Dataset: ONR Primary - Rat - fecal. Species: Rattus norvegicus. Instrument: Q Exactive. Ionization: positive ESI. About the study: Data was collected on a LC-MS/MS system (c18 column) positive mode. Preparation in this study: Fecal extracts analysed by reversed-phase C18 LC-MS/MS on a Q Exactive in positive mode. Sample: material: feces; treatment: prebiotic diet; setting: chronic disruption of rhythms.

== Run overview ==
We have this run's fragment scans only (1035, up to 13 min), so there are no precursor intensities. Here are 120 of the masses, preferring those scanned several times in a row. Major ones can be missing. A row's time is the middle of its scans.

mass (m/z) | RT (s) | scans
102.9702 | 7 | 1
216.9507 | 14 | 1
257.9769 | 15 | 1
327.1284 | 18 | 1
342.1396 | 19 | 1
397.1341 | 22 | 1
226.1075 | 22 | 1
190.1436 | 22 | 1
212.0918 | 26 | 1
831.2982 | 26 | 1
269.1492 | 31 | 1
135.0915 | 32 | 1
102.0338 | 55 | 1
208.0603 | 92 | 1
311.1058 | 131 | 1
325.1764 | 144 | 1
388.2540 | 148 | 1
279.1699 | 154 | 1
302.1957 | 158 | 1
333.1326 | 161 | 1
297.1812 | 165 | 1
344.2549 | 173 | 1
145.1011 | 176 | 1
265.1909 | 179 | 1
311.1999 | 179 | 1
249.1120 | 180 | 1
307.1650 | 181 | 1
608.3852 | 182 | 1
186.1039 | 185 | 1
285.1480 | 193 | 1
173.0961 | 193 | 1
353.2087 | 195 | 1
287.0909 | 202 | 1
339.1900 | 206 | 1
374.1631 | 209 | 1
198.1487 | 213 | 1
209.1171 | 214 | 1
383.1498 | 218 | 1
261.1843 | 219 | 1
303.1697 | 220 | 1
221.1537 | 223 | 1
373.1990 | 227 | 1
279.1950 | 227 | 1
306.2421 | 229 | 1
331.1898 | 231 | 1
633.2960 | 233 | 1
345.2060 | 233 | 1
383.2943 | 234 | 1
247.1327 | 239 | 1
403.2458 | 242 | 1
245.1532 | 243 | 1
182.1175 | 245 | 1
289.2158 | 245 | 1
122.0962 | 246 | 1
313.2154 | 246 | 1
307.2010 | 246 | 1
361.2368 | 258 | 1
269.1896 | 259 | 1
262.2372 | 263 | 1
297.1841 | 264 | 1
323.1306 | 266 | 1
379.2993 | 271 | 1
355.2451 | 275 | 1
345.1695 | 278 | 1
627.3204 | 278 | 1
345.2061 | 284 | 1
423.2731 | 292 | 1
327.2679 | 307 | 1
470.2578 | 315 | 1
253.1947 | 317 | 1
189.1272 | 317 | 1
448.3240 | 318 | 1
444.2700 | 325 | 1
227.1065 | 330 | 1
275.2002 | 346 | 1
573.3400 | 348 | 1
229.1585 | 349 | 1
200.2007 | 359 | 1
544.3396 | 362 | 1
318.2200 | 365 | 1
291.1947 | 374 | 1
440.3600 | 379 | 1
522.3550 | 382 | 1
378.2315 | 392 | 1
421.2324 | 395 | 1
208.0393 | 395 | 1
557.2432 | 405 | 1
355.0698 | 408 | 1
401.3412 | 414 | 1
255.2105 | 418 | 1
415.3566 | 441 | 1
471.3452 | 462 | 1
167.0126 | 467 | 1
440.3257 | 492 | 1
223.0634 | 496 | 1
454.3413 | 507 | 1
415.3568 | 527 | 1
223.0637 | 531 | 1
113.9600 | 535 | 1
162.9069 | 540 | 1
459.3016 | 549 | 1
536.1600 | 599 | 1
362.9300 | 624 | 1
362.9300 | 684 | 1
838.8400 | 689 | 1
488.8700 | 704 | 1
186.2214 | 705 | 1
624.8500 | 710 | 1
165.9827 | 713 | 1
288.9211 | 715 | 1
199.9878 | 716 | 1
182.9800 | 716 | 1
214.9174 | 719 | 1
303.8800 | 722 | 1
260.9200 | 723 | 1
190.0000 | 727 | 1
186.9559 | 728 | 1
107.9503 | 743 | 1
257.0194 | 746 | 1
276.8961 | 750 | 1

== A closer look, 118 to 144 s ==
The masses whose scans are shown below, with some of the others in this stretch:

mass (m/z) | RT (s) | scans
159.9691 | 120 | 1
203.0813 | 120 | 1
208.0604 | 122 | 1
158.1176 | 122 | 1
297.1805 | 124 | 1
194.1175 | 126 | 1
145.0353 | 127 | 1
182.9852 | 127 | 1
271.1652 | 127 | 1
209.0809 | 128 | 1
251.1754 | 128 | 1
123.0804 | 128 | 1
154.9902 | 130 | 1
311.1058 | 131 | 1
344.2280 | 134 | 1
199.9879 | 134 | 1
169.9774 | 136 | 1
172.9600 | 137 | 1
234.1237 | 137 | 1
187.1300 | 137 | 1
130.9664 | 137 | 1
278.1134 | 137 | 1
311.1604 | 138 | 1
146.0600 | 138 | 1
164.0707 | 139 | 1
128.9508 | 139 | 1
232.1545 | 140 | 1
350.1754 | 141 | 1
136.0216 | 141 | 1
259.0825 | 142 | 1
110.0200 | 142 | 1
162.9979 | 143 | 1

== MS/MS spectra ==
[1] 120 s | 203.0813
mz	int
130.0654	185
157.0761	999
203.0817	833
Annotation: Neutral losses: CH2O2 to 157.0761. Peaks explained: 157.0761 C10H9N2+, 130.0654 C9H8N+. Ion C11H11N2O2+, likely [M+H]+ of C11H10N2O2; structure open.

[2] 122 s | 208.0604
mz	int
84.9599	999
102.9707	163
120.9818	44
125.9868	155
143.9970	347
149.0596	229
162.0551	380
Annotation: Likely calcium adduct ion: CaC4H14N3O4+.

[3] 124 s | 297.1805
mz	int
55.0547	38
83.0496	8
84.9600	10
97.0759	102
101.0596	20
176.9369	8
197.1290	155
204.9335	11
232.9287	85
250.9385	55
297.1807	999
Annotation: Assigned ions: 197.1290 C10H17N2O2+, 101.0596 C5H9O2+, 97.0759 C5H9N2+, 83.0496 C5H7O+, 55.0547 C4H7+. Tentative composition C15H25N2O4+.

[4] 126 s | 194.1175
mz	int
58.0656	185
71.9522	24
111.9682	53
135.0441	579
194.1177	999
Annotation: Neutral losses: C3H9N to 135.0441. Assigned product ions: 135.0441 C8H7O2+, 58.0656 C3H8N+. [M]+ of C11H16NO2; a weak lead is (4-carboxyphenyl)methyl-trimethylazanium, C[N+](C)(C)Cc1ccc(C(=O)O)cc1 or something close to it.
Possible structures for C11H16NO2 [M]+ (probability):
  0.48 (4-carboxyphenyl)methyl-trimethylazanium, C[N+](C)(C)Cc1ccc(C(=O)O)cc1
  0.06 (3-carboxyphenyl)methyl-trimethylazanium, C[N+](C)(C)Cc1cccc(C(=O)O)c1
  0.46 none of these

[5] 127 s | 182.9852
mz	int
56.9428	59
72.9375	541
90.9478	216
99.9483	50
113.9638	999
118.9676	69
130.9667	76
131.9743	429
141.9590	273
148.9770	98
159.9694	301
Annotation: Likely inorganic or metal-containing ion.

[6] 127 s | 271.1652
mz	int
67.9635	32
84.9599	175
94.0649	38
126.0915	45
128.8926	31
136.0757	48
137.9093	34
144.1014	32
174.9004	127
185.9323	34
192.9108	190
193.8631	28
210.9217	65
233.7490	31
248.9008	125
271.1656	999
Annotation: Tentative composition C13H23N2O4+. This ion alone may not settle the call.

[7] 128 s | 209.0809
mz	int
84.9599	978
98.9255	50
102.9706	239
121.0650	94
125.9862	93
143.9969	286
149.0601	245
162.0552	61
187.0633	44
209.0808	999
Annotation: Neutral losses: C2H4O2 to 149.0601. Tentative composition C11H13O4+. This scan alone may not settle the call. Some main peaks are unassigned, so the spectrum may be mixed.

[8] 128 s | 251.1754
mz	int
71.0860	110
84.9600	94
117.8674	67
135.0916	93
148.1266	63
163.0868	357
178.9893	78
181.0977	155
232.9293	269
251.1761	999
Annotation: Peaks explained: 181.0977 C9H13N2O2+, 163.0868 C9H11N2O+, 71.0860 C5H11+. Ion C14H23N2O2+, likely [M+H]+ of C14H22N2O2; structure open.

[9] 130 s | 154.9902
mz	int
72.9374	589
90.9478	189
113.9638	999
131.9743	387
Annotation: Likely inorganic or metal-containing ion.

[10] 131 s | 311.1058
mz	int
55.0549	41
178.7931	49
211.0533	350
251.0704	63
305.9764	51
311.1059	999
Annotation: By mass alone: 55.0549 C4H7+. Candidate ion formulas, none certain: C22H15O2+ 0.32; C14H19N2O4S+ 0.11. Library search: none.

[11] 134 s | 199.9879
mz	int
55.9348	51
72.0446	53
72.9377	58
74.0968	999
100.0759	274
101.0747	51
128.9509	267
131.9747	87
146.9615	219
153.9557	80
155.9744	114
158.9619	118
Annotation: Likely inorganic or metal-containing ion.

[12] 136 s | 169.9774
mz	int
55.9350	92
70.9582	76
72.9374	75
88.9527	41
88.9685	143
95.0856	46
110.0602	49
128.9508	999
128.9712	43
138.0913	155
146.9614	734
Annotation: Likely iron adduct ion: FeC4H6N2O2+.

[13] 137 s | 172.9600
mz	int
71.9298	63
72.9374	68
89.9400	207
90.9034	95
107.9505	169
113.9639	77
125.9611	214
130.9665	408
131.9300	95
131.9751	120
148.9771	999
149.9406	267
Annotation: Likely inorganic or metal-containing ion.

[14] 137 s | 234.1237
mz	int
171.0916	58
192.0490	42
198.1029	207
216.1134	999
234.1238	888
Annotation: Neutral losses: H2O to 216.1134, 2 H2O to 198.1029. Fragment formulas: 216.1134 C12H14N3O+, 198.1029 C12H12N3+, 171.0916 C11H11N2+. Tentative composition C12H16N3O2+.

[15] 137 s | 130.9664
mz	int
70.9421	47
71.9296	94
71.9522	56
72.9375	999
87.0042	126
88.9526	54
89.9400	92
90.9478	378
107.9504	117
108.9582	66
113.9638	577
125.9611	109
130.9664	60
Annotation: Likely inorganic or metal-containing ion.

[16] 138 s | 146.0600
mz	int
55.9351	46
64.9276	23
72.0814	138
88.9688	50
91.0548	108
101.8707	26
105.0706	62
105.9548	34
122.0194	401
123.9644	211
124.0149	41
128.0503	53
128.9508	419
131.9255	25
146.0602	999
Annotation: Neutral losses: H2O to 128.0503. Assigned product ions: 128.0503 C9H6N+, 91.0548 C7H7+. Tentative composition C9H8NO+.

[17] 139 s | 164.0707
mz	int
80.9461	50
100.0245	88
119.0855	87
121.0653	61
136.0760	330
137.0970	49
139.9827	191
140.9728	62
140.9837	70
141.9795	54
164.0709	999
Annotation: Neutral losses: CO to 136.0760, HNCO to 121.0653. Tentative composition C9H10NO2+. This scan alone may not settle the call.

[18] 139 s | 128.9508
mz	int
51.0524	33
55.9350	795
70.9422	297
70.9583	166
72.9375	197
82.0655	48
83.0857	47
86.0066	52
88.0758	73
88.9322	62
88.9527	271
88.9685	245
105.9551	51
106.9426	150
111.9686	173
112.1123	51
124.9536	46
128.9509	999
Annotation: Likely inorganic or metal-containing ion.

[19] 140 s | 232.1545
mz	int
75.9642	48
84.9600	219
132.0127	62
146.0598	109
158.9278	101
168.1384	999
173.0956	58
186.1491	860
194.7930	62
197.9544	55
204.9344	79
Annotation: Neutral losses: CH2O2 to 186.1491, CH2O2 + H2O to 168.1384. Tentative composition C11H22NO4+. This scan alone may not settle the call.

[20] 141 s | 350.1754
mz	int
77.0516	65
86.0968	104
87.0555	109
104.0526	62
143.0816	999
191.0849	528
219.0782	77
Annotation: Fragment formulas: 191.0849 C7H15N2O2S+, 143.0816 C6H11N2O2+. Ion C14H28N3O5S+, likely [M+H]+ of C14H27N3O5S; structure open.
Possible structures for C14H27N3O5S [M+H]+ (probability):
  0.20 Ser-Met-Leu, CSCCC(NC(=O)C(N)CO)C(=O)NC(CC(C)C)C(=O)O
  0.10 Ser-Met-Ile, CCC(C)C(NC(=O)C(CCSC)NC(=O)C(N)CO)C(=O)O
  0.70 none of these

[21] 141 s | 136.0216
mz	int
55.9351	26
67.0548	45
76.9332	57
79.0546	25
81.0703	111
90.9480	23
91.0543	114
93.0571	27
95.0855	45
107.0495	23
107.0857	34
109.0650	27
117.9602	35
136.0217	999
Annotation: Tentative composition C7H6NS+. This scan alone may not settle the call.

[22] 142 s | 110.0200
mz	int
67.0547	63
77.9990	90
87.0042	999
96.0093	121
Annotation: Likely inorganic or metal-containing ion. This scan alone may not settle the call.

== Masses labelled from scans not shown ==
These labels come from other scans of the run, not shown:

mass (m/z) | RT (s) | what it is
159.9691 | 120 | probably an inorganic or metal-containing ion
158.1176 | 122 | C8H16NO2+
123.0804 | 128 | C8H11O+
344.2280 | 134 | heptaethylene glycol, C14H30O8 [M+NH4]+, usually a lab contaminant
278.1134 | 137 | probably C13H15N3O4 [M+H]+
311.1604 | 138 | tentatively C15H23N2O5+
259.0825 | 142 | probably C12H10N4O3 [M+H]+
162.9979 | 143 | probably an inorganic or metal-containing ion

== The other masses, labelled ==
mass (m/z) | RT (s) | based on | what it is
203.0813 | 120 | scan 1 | probably C11H10N2O2 [M+H]+
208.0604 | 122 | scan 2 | probably a calcium adduct ion
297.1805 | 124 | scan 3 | tentatively C15H25N2O4+
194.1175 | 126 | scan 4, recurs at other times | tentatively (4-carboxyphenyl)methyl-trimethylazanium or an isomer, C11H16NO2 [M]+, usually a lab contaminant (perhaps background, or a peak's tail)
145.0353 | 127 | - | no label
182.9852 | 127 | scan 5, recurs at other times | probably an inorganic or metal-containing ion (perhaps background, or a peak's tail)
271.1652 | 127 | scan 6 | tentatively C13H23N2O4+
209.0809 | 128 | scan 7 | tentatively C11H13O4+ (the spectrum may be mixed)
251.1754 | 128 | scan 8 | probably C14H22N2O2 [M+H]+
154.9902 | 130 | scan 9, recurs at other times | probably an inorganic or metal-containing ion (perhaps background, or a peak's tail)
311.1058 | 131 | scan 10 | no label
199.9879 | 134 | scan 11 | probably an inorganic or metal-containing ion
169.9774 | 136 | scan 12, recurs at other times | probably an iron adduct ion (perhaps background, or a peak's tail)
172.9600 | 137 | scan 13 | probably an inorganic or metal-containing ion
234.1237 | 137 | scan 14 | tentatively C12H16N3O2+
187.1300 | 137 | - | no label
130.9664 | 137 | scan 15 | probably an inorganic or metal-containing ion
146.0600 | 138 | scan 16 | tentatively C9H8NO+
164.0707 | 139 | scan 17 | tentatively C9H10NO2+
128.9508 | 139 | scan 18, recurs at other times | probably an inorganic or metal-containing ion (perhaps background, or a peak's tail)
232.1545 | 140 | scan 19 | tentatively C11H22NO4+
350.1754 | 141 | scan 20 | probably C14H27N3O5S [M+H]+
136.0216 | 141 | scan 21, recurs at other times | tentatively C7H6NS+ (perhaps background, or a peak's tail)
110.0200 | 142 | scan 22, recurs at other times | probably an inorganic or metal-containing ion (perhaps background, or a peak's tail)